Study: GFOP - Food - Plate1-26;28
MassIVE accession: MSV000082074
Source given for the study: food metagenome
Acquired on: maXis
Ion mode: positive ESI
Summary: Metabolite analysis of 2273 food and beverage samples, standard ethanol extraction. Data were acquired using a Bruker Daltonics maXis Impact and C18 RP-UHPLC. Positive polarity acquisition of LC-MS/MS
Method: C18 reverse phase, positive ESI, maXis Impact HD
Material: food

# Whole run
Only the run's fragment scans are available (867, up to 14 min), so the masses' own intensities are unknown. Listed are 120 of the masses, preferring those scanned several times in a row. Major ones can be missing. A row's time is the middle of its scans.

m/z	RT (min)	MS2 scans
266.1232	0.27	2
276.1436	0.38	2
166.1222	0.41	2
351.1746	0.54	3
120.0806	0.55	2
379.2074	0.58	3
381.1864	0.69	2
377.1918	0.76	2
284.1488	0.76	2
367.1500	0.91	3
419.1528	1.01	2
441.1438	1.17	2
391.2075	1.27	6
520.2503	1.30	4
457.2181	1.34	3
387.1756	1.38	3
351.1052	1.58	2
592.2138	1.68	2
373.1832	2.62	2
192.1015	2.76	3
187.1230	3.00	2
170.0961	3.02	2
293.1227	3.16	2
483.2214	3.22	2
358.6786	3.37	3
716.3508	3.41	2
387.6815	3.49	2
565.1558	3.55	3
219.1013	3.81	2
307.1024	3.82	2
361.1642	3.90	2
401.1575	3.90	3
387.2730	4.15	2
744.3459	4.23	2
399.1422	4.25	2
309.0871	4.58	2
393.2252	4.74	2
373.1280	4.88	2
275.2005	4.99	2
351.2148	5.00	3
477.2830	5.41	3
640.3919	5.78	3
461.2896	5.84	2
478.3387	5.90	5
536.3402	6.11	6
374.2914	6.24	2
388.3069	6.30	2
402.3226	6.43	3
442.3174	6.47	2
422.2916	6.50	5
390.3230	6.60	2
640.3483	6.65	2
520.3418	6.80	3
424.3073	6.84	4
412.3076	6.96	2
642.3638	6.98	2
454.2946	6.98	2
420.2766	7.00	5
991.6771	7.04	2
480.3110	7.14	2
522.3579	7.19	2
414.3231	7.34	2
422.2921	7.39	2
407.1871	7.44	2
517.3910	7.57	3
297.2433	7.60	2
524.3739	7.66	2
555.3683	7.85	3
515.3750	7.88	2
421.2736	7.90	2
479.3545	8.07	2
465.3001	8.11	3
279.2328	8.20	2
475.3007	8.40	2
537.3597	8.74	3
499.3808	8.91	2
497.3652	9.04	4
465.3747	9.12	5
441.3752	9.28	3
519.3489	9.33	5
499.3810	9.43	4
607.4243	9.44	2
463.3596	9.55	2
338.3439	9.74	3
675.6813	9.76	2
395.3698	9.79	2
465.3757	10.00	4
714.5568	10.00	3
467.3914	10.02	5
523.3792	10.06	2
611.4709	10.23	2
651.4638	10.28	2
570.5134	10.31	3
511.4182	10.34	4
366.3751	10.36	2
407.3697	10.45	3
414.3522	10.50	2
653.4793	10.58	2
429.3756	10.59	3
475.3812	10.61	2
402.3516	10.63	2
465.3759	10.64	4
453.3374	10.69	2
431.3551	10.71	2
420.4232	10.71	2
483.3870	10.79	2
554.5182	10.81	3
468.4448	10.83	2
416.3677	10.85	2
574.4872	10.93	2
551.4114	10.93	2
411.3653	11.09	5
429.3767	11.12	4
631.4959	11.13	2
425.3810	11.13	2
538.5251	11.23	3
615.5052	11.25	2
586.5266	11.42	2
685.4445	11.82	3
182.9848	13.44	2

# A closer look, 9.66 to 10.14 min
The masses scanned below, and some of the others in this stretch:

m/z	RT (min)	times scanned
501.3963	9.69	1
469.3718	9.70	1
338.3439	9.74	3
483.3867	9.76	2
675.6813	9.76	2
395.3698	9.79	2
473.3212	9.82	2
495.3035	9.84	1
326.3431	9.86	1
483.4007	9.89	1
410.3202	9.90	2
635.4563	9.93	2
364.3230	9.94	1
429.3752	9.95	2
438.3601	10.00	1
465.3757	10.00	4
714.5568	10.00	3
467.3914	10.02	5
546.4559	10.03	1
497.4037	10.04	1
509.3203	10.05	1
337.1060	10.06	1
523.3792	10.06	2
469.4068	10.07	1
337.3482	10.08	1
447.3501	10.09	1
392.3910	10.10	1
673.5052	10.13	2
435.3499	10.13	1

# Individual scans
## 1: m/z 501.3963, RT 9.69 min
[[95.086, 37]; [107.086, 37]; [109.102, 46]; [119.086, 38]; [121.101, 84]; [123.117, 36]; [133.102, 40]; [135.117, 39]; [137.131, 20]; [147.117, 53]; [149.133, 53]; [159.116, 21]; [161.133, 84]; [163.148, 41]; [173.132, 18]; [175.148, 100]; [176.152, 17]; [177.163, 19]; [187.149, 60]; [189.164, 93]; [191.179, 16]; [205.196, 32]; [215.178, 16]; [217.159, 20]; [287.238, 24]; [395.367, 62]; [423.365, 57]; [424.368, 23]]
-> Ion formula C32H53O4+; adduct and structure open. (p = 1.00).
Peaks: 95.086 C7H11+ | 107.086 C8H11+ | 109.102 C8H13+ | 119.086 C9H11+ | 121.101 C9H13+ | 123.117 C9H15+ | 133.102 C10H13+ | 135.117 C10H15+ | 137.131 C10H17+ | 147.117 C11H15+ | 149.133 C11H17+ | 159.116 C12H15+ | 161.133 C12H17+ | 163.148 C12H19+ | 173.132 C13H17+ | 175.148 C13H19+ | 177.163 C13H21+ | 187.149 C14H19+ | 189.164 C14H21+ | 191.179 C14H23+ | 205.196 C15H25+ | 215.178 C16H23+ | 217.159 C15H21O+ | 287.238 C20H31O+ | 395.367 C29H47+ loss of C3H6O4 | 423.365 C30H47O+ loss of C2H6O3

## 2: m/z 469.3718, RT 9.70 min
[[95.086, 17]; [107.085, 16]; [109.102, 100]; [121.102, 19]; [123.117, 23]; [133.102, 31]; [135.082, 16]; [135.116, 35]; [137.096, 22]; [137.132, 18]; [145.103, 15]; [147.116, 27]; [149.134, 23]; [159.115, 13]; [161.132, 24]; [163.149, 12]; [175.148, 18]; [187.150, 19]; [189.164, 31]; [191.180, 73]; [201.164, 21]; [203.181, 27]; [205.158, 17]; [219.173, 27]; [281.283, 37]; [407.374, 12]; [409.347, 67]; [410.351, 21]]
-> Ion formula probably C31H49O3+. (p = 0.80).
Peaks: 95.086 C7H11+ | 107.085 C8H11+ | 109.102 C8H13+ | 121.102 C9H13+ | 123.117 C9H15+ | 133.102 C10H13+ | 135.082 C9H11O+ | 135.116 C10H15+ | 137.096 C9H13O+ | 137.132 C10H17+ | 145.103 C11H13+ | 147.116 C11H15+ | 149.134 C11H17+ | 161.132 C12H17+ | 163.149 C12H19+ | 175.148 C13H19+ | 187.150 C14H19+ | 189.164 C14H21+ | 191.180 C14H23+ | 201.164 C15H21+ | 203.181 C15H23+ | 205.158 C14H21O+ | 219.173 C15H23O+ | 281.283 C19H37O+ loss of C12H12O2 | 409.347 C29H45O+ loss of C2H4O2

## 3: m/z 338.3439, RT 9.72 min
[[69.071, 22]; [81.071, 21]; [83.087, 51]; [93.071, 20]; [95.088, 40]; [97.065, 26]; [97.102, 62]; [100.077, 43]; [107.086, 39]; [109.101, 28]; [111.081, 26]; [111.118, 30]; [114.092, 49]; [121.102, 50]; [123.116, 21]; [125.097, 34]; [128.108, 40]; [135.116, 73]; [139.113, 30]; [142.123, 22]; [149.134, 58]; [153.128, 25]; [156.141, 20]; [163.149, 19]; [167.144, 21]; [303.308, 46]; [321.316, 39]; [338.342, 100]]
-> Ion formula C22H44NO+; adduct and structure open. (p = 1.00).
Peaks: 69.071 C5H9+ | 81.071 C6H9+ | 83.087 C6H11+ | 93.071 C7H9+ | 97.065 C6H9O+ | 97.102 C7H13+ | 100.077 C5H10NO+ | 107.086 C8H11+ | 109.101 C8H13+ | 111.081 C7H11O+ | 111.118 C8H15+ | 114.092 C6H12NO+ | 121.102 C9H13+ | 123.116 C9H15+ | 125.097 C8H13O+ | 128.108 C7H14NO+ | 135.116 C10H15+ | 139.113 C9H15O+ loss of C13H29N | 142.123 C8H16NO+ loss of C14H28 | 149.134 C11H17+ | 153.128 C10H17O+ loss of C12H27N | 163.149 C12H19+ | 167.144 C11H19O+ loss of C11H25N | 303.308 C22H39+ loss of H2O + NH3 | 321.316 C22H41O+ loss of NH3 | 338.342 precursor

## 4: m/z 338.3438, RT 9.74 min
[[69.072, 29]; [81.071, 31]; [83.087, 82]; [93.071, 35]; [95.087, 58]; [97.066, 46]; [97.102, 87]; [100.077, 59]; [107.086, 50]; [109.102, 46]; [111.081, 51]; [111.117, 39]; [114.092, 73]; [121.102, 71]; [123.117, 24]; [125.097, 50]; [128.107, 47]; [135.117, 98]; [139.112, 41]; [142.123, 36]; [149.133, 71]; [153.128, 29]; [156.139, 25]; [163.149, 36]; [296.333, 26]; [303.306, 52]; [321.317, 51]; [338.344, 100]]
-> Ion formula C22H44NO+; adduct and structure open. (p = 1.00).
Peaks: 69.072 C5H9+ | 81.071 C6H9+ | 83.087 C6H11+ | 93.071 C7H9+ | 95.087 C7H11+ | 97.066 C6H9O+ | 97.102 C7H13+ | 100.077 C5H10NO+ | 107.086 C8H11+ | 109.102 C8H13+ | 111.081 C7H11O+ | 111.117 C8H15+ | 114.092 C6H12NO+ | 121.102 C9H13+ | 123.117 C9H15+ | 125.097 C8H13O+ | 128.107 C7H14NO+ | 135.117 C10H15+ | 139.112 C9H15O+ loss of C13H29N | 142.123 C8H16NO+ loss of C14H28 | 149.133 C11H17+ | 153.128 C10H17O+ loss of C12H27N | 156.139 C9H18NO+ loss of C13H26 | 163.149 C12H19+ | 296.333 C20H42N+ loss of C2H2O | 303.306 C22H39+ loss of H2O + NH3 | 321.317 C22H41O+ loss of NH3 | 338.344 precursor

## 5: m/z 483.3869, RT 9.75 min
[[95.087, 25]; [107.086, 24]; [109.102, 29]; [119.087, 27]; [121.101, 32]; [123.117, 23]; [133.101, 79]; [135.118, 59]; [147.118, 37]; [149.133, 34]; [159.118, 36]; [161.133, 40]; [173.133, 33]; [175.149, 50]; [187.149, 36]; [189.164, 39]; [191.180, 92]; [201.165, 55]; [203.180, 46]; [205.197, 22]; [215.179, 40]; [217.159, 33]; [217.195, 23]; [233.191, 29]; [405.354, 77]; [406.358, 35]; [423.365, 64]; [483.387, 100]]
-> Ion C32H51O3+, likely [M+H]+ of C32H50O3; structure open. (p = 0.80).
Peaks: 95.087 C7H11+ | 107.086 C8H11+ | 109.102 C8H13+ | 119.087 C9H11+ | 121.101 C9H13+ | 123.117 C9H15+ | 133.101 C10H13+ | 135.118 C10H15+ | 147.118 C11H15+ | 149.133 C11H17+ | 159.118 C12H15+ | 161.133 C12H17+ | 173.133 C13H17+ | 175.149 C13H19+ | 187.149 C14H19+ | 189.164 C14H21+ | 191.180 C14H23+ | 201.165 C15H21+ | 203.180 C15H23+ | 205.197 C15H25+ | 215.179 C16H23+ | 217.159 C15H21O+ | 217.195 C16H25+ | 233.191 C16H25O+ | 405.354 C30H45+ loss of C2H6O3 | 423.365 C30H47O+ loss of C2H4O2 | 483.387 precursor

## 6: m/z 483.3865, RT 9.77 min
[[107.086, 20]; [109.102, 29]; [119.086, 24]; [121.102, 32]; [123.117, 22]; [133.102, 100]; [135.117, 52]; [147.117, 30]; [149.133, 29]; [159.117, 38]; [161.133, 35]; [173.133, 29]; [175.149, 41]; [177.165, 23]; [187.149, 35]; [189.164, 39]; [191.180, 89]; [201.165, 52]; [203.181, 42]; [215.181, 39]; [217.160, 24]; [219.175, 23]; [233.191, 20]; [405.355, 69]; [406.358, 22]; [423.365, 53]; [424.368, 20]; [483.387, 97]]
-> Ion C32H51O3+, likely [M+H]+ of C32H50O3; structure open. (p = 0.80).
Peaks: 107.086 C8H11+ | 109.102 C8H13+ | 119.086 C9H11+ | 121.102 C9H13+ | 123.117 C9H15+ | 133.102 C10H13+ | 135.117 C10H15+ | 147.117 C11H15+ | 149.133 C11H17+ | 159.117 C12H15+ | 161.133 C12H17+ | 173.133 C13H17+ | 175.149 C13H19+ | 177.165 C13H21+ | 187.149 C14H19+ | 189.164 C14H21+ | 191.180 C14H23+ | 201.165 C15H21+ | 203.181 C15H23+ | 215.181 C16H23+ | 217.160 C15H21O+ | 219.175 C15H23O+ | 233.191 C16H25O+ | 405.355 C30H45+ loss of C2H6O3 | 423.365 C30H47O+ loss of C2H4O2 | 483.387 precursor

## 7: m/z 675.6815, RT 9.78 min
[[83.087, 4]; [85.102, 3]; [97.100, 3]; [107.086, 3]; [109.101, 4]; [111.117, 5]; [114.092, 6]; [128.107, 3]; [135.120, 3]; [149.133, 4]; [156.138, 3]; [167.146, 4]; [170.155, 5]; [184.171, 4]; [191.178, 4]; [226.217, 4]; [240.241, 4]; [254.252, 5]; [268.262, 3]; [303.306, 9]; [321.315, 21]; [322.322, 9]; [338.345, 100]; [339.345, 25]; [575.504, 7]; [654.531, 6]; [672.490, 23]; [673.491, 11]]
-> Ion formula C44H87N2O2+; adduct and structure open. (p = 0.99). Likely class: Fatty Acyls.
Peaks: 83.087 C6H11+ | 111.117 C8H15+ | 114.092 C6H12NO+ | 170.155 C10H20NO+ | 303.306 C22H39+ | 321.315 C22H41O+ | 338.345 C22H44NO+

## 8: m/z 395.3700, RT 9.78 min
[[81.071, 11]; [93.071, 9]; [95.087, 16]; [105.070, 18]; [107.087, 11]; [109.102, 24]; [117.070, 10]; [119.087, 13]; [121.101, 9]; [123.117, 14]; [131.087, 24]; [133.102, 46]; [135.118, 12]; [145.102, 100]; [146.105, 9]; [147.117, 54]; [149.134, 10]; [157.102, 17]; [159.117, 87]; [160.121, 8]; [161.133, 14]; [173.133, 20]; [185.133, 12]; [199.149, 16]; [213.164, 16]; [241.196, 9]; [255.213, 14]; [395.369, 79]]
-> Ion formula probably C29H47+. (p = 0.88).
Peaks: 81.071 C6H9+ | 93.071 C7H9+ | 95.087 C7H11+ | 105.070 C8H9+ | 107.087 C8H11+ | 109.102 C8H13+ | 117.070 C9H9+ | 119.087 C9H11+ | 121.101 C9H13+ | 123.117 C9H15+ | 131.087 C10H11+ | 133.102 C10H13+ | 135.118 C10H15+ | 145.102 C11H13+ | 147.117 C11H15+ | 149.134 C11H17+ | 157.102 C12H13+ | 159.117 C12H15+ | 161.133 C12H17+ | 173.133 C13H17+ | 185.133 C14H17+ | 199.149 C15H19+ loss of C14H28 | 213.164 C16H21+ loss of C13H26 | 241.196 C18H25+ loss of C11H22 | 255.213 C19H27+ loss of C10H20 | 395.369 precursor
Ranked candidates: Ikshusterol, CCC(CCC(C)C1CCC2C3C(O)C=C4CC(O)CCC4(C)C3CCC12C)C(C)C as [M+H-2H2O]+, p=0.19 | Stigmast-4-ene-3,6-diol, CCC(CCC(C)C1CCC2C3CC(O)C4=CC(O)CCC4(C)C3CCC12C)C(C)C as [M+H-2H2O]+, p=0.04 | CCC(CCC(C)C1CCC2C3C=CC4=CC=CCC4(C)C3CCC12C)C(C)C as [M+H]+, p=0.04 | none of these, p=0.73

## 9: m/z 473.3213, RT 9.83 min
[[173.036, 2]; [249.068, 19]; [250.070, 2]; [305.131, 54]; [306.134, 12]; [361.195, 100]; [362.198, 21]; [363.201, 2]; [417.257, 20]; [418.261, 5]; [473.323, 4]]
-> Ion C29H46O3P+, likely [M+H]+ of C29H45O3P; structure open. (p = 0.94).
Peaks: 305.131 C17H22O3P+ loss of C12H24 | 361.195 C21H30O3P+ loss of C8H16 | 417.257 C25H38O3P+ loss of C4H8 | 473.323 precursor
Ranked candidates for C29H45O3P [M+H]+: CC(C)(C)c1ccc(OP(C)(=O)Oc2ccc(C(C)(C)C)cc2C(C)(C)C)c(C(C)(C)C)c1, p=0.25 | bis(2,4-ditert-butylphenyl) methyl phosphite, COP(Oc1ccc(C(C)(C)C)cc1C(C)(C)C)Oc1ccc(C(C)(C)C)cc1C(C)(C)C, p=0.14 | Cc1cc(C(C)(C)C)c(OP(O)Oc2ccc(C(C)(C)C)cc2C(C)(C)C)c(C(C)(C)C)c1, p=0.11 | none of these, p=0.50

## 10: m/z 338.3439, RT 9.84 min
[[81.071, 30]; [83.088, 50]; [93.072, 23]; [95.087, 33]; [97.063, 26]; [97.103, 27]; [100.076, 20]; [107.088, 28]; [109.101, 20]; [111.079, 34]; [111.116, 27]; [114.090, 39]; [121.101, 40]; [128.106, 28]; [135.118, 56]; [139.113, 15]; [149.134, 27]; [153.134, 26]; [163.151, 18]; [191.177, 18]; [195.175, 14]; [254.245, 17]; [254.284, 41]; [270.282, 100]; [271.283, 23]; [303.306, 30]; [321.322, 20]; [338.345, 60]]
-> Ion C22H44NO+, likely [M+H]+ of C22H43NO; structure open. (p = 0.85).
Peaks: 81.071 C6H9+ | 95.087 C7H11+ | 97.063 C6H9O+ | 100.076 C5H10NO+ | 109.101 C8H13+ | 111.079 C7H11O+ | 111.116 C8H15+ | 114.090 C6H12NO+ | 121.101 C9H13+ | 128.106 C7H14NO+ | 135.118 C10H15+ | 139.113 C9H15O+ loss of C13H29N | 195.175 C13H23O+ loss of C9H21N | 254.284 C17H36N+ loss of C5H8O | 270.282 C17H36NO+ loss of C5H8 | 303.306 C22H39+ loss of H2O + NH3 | 338.345 precursor

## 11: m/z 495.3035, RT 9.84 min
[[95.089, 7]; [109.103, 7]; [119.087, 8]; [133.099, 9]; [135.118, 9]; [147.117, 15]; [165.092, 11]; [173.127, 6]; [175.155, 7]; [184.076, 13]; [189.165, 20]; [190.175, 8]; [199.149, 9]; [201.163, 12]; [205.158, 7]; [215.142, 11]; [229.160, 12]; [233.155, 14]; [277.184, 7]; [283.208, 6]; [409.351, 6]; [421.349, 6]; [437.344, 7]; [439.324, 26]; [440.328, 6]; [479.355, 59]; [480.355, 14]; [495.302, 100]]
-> Appears at about the same time as scan 9, and together they fit one molecule, C29H45O3P, as [M+H]+ there and [M+Na]+ here. That would make the ion C29H45NaO3P+.

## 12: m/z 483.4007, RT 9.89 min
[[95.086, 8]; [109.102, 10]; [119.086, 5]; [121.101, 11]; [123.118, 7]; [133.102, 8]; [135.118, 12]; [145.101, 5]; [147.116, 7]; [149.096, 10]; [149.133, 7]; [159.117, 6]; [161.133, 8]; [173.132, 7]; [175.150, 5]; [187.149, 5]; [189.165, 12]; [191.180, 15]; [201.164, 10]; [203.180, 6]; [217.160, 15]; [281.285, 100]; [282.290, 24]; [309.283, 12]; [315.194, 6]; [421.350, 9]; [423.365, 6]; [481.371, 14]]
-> Fragments with one fitting formula: 149.133 C11H17+, 135.118 C10H15+, 123.118 C9H15+, 119.086 C9H11+, 109.102 C8H13+. Candidate ion formulas, none certain: C29H55O5+, score 0.17. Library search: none.

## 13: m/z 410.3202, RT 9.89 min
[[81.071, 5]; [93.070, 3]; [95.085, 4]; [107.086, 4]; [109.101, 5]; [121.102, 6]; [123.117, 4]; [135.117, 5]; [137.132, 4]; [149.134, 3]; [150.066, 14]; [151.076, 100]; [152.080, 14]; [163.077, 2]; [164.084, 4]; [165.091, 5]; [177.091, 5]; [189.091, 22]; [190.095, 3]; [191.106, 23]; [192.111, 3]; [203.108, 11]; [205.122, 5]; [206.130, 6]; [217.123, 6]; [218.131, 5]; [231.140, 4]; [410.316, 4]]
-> Level 4: C28H42O2+.
Peaks: 81.071 C6H9+ | 95.085 C7H11+ | 107.086 C8H11+ | 109.101 C8H13+ | 121.102 C9H13+ | 123.117 C9H15+ | 135.117 C10H15+ | 137.132 C10H17+ | 151.076 C9H11O2+ | 165.091 C10H13O2+ | 177.091 C11H13O2+ | 189.091 C12H13O2+ | 191.106 C12H15O2+ | 203.108 C13H15O2+ | 205.122 C13H17O2+ | 217.123 C14H17O2+ loss of C14H25 | 231.140 C15H19O2+ loss of C13H23 | 410.316 precursor

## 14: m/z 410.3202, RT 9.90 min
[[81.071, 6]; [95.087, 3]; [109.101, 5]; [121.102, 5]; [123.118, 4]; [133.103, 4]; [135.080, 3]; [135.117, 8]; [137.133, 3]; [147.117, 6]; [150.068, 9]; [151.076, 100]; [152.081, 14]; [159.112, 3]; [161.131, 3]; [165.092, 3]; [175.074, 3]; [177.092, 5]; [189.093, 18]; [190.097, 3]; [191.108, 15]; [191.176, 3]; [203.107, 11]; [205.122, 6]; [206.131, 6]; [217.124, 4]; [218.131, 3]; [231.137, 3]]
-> The ion is best explained as C28H42O2+.
Peaks: 81.071 C6H9+ | 109.101 C8H13+ | 121.102 C9H13+ | 135.117 C10H15+ | 147.117 C11H15+ | 151.076 C9H11O2+ | 177.092 C11H13O2+ | 189.093 C12H13O2+ | 191.108 C12H15O2+ | 203.107 C13H15O2+ | 205.122 C13H17O2+

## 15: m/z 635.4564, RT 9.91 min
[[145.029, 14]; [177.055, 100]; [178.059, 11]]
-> [M+H]+ of C37H62O8; a weak lead is COc1cc(C=CC(=O)OCCCCCCCCCCCCCCCCCCCCCCCC(=O)OCC(O)CO)ccc1O or something close to it. (p = 0.52).
Peaks: 145.029 C9H5O2+ | 177.055 C10H9O3+
Ranked candidates for C37H62O8 [M+H]+: COc1cc(C=CC(=O)OCCCCCCCCCCCCCCCCCCCCCCCC(=O)OCC(O)CO)ccc1O, p=0.24 | COc1cc(C=CC(=O)OCC(O)COC(=O)CCCCCCCCCCCCCCCCCCCCCCCO)ccc1O (in silico), p=0.03 | none of these, p=0.73

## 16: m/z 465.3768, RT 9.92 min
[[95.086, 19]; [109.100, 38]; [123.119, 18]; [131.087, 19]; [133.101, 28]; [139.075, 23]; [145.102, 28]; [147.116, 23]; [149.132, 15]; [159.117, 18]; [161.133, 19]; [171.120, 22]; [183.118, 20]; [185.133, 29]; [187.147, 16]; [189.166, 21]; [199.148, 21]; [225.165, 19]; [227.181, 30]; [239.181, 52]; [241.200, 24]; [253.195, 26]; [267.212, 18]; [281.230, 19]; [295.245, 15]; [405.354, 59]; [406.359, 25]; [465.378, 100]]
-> Ion formula probably C32H49O2+. This scan alone may not settle the call. (p = 0.78).
Peaks: 95.086 C7H11+ | 109.100 C8H13+ | 131.087 C10H11+ | 133.101 C10H13+ | 139.075 C8H11O2+ | 145.102 C11H13+ | 147.116 C11H15+ | 149.132 C11H17+ | 159.117 C12H15+ | 161.133 C12H17+ | 183.118 C14H15+ | 185.133 C14H17+ | 187.147 C14H19+ | 189.166 C14H21+ | 199.148 C15H19+ | 225.165 C17H21+ | 227.181 C17H23+ | 239.181 C18H23+ | 253.195 C19H25+ | 267.212 C20H27+ loss of C12H22O2 | 281.230 C21H29+ loss of C11H20O2 | 295.245 C22H31+ loss of C10H18O2 | 405.354 C30H45+ loss of C2H4O2 | 465.378 precursor

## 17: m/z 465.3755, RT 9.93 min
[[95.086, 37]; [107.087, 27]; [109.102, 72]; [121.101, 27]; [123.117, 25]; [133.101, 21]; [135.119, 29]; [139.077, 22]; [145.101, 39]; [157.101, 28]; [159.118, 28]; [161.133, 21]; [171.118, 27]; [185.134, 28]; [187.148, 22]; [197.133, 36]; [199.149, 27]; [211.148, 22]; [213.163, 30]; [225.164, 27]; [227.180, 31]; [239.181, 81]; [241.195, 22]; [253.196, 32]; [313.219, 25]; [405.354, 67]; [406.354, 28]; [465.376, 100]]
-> Ion formula probably C32H49O2+. This scan alone may not settle the call. (p = 0.82).
Peaks: 95.086 C7H11+ | 107.087 C8H11+ | 109.102 C8H13+ | 121.101 C9H13+ | 123.117 C9H15+ | 133.101 C10H13+ | 139.077 C8H11O2+ | 145.101 C11H13+ | 157.101 C12H13+ | 159.118 C12H15+ | 161.133 C12H17+ | 171.118 C13H15+ | 185.134 C14H17+ | 187.148 C14H19+ | 197.133 C15H17+ | 199.149 C15H19+ | 211.148 C16H19+ | 213.163 C16H21+ | 225.164 C17H21+ | 227.180 C17H23+ | 239.181 C18H23+ | 241.195 C18H25+ | 253.196 C19H25+ | 313.219 C21H29O2+ loss of C11H20 | 405.354 C30H45+ loss of C2H4O2 | 465.376 precursor

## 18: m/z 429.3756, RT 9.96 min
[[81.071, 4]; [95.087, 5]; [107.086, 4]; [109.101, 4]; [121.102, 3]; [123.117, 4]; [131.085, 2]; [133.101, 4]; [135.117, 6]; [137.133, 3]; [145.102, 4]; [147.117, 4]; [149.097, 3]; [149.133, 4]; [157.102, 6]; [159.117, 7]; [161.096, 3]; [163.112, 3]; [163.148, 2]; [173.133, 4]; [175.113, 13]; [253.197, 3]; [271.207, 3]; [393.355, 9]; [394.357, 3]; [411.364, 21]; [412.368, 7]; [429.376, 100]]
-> [M+H]+ of C29H48O2; a weak lead is CCC(CCC(C)C1CCC2C3C(=O)C=C4CC(O)CCC4(C)C3CCC12C)C(C)C or something close to it. (p = 0.51).
Peaks: 81.071 C6H9+ | 95.087 C7H11+ | 107.086 C8H11+ | 109.101 C8H13+ | 121.102 C9H13+ | 123.117 C9H15+ | 131.085 C10H11+ | 133.101 C10H13+ | 135.117 C10H15+ | 137.133 C10H17+ | 145.102 C11H13+ | 147.117 C11H15+ | 149.097 C10H13O+ | 149.133 C11H17+ | 157.102 C12H13+ | 159.117 C12H15+ | 161.096 C11H13O+ | 163.112 C11H15O+ | 163.148 C12H19+ | 173.133 C13H17+ | 175.113 C12H15O+ | 271.207 C19H27O+ loss of C10H22O | 393.355 C29H45+ loss of 2 H2O | 411.364 C29H47O+ loss of H2O | 429.376 precursor
Ranked candidates for C29H48O2 [M+H]+: CCC(CCC(C)C1CCC2C3C(=O)C=C4CC(O)CCC4(C)C3CCC12C)C(C)C, p=0.24 | 6alpha-hydroxystigmast-4-en-3-one, CCC(CCC(C)C1CCC2C3CC(O)C4=CC(=O)CCC4(C)C3CCC12C)C(C)C, p=0.10 | CCC(CCC(C)C1CCC2C3C(C=O)=C4CC(O)CCC4(C)C3CCC12C)C(C)C, p=0.05 | none of these, p=0.61

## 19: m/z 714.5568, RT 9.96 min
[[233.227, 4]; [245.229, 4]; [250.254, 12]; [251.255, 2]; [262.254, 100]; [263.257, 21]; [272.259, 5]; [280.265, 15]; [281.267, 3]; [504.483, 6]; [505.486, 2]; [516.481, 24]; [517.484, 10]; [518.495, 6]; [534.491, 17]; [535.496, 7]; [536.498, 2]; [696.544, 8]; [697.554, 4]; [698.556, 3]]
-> A weak lead: HexCer 34:2;O3, C40H75NO9, [M+H]+. (p = 0.53).
Peaks: 233.227 C17H29+ | 245.229 C18H29+ | 250.254 C17H32N+ | 262.254 C18H32N+ | 272.259 C16H34NO2+ | 280.265 C18H34NO+ | 504.483 C33H62NO2+ | 516.481 C34H62NO2+ loss of C6H14O7 | 518.495 C34H64NO2+ loss of C6H12O7 | 534.491 C34H64NO3+ loss of C6H12O6 | 696.544 C40H74NO8+ loss of H2O

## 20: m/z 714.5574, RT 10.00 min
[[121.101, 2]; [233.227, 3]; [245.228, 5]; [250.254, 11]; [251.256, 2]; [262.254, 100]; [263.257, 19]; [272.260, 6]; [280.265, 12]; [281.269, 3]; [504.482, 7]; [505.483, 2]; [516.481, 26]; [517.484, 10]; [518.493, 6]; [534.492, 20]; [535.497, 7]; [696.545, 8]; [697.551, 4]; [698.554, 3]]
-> A weak lead: HexCer 34:2;O3, C40H75NO9, [M+H]+. (p = 0.53).
Peaks: 245.228 C18H29+ | 250.254 C17H32N+ | 262.254 C18H32N+ | 272.260 C16H34NO2+ | 280.265 C18H34NO+ | 504.482 C33H62NO2+ | 516.481 C34H62NO2+ loss of C6H14O7 | 518.493 C34H64NO2+ loss of C6H12O7 | 534.492 C34H64NO3+ loss of C6H12O6 | 696.545 C40H74NO8+ loss of H2O

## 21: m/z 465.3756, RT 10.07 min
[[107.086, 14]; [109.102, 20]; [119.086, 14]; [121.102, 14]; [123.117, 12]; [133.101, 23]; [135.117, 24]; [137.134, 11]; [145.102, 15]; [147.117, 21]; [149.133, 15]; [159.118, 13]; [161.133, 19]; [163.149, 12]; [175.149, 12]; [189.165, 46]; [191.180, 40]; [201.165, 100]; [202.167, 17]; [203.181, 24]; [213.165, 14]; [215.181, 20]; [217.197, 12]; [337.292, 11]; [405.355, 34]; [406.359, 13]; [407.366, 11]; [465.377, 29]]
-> Ion formula C32H49O2+; adduct and structure open. (p = 0.98).
Peaks: 107.086 C8H11+ | 109.102 C8H13+ | 119.086 C9H11+ | 121.102 C9H13+ | 123.117 C9H15+ | 133.101 C10H13+ | 135.117 C10H15+ | 137.134 C10H17+ | 145.102 C11H13+ | 147.117 C11H15+ | 149.133 C11H17+ | 159.118 C12H15+ | 161.133 C12H17+ | 163.149 C12H19+ | 175.149 C13H19+ | 189.165 C14H21+ | 191.180 C14H23+ | 201.165 C15H21+ | 203.181 C15H23+ | 213.165 C16H21+ | 215.181 C16H23+ | 217.197 C16H25+ | 337.292 C25H37+ loss of C7H12O2 | 405.355 C30H45+ loss of C2H4O2 | 407.366 C30H47+ loss of C2H2O2 | 465.377 precursor

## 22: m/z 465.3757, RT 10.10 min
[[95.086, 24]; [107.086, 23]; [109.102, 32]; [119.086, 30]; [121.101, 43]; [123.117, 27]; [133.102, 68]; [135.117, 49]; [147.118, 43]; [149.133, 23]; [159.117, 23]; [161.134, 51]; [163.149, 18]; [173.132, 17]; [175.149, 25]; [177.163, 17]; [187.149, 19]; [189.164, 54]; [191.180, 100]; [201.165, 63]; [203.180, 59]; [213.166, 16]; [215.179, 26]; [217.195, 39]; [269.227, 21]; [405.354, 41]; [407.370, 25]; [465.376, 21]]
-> Ion formula C32H49O2+; adduct and structure open. (p = 0.98).
Peaks: 95.086 C7H11+ | 107.086 C8H11+ | 109.102 C8H13+ | 119.086 C9H11+ | 121.101 C9H13+ | 123.117 C9H15+ | 133.102 C10H13+ | 135.117 C10H15+ | 147.118 C11H15+ | 149.133 C11H17+ | 159.117 C12H15+ | 161.134 C12H17+ | 163.149 C12H19+ | 173.132 C13H17+ | 175.149 C13H19+ | 177.163 C13H21+ | 187.149 C14H19+ | 189.164 C14H21+ | 191.180 C14H23+ | 201.165 C15H21+ | 203.180 C15H23+ | 213.166 C16H21+ | 215.179 C16H23+ | 217.195 C16H25+ | 269.227 C20H29+ loss of C12H20O2 | 405.354 C30H45+ loss of C2H4O2 | 407.370 C30H47+ loss of C2H2O2 | 465.376 precursor

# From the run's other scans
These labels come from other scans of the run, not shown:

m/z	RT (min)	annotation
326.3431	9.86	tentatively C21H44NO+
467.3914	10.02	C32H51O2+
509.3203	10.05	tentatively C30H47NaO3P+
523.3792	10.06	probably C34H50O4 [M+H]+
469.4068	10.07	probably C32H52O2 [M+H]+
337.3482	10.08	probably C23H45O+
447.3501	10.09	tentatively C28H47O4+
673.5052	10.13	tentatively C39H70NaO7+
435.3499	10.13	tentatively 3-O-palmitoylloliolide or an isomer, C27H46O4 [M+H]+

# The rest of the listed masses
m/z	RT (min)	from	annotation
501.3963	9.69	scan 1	C32H53O4+
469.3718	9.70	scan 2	tentatively C31H49O3+
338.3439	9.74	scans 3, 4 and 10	probably C22H43NO [M+H]+
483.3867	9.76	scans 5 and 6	probably C32H50O3 [M+H]+
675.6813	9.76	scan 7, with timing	probably [2M+H]+ of the molecule that gives 338.3439 (C22H43NO)
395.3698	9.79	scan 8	tentatively C29H47+
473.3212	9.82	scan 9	probably C29H45O3P [M+H]+
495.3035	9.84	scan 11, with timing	probably [M+Na]+ of the molecule that gives 473.3212 (C29H45O3P)
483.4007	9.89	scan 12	not assigned
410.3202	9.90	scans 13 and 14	C28H42O2+
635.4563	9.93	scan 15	tentatively COc1cc(C=CC(=O)OCCCCCCCCCCCCCCCCCCCCCCCC(=O)OCC(O)CO)ccc1O or an isomer, C37H62O8 [M+H]+
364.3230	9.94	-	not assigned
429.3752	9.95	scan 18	tentatively CCC(CCC(C)C1CCC2C3C(=O)C=C4CC(O)CCC4(C)C3CCC12C)C(C)C or an isomer, C29H48O2 [M+H]+
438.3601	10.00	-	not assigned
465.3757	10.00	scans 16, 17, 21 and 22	tentatively C32H49O2+
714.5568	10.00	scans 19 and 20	tentatively HexCer 34:2;O3, C40H75NO9 [M+H]+
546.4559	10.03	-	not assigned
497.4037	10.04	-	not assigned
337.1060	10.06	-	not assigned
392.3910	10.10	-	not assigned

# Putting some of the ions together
- At 9.74 min, 2 masses probably come from one molecule, C22H43NO: 338.3439 [M+H]+ and 675.6813 [2M+H]+.
- At 9.82 min, 2 masses probably come from one molecule, C29H45O3P: 473.3212 [M+H]+ and 495.3035 [M+Na]+.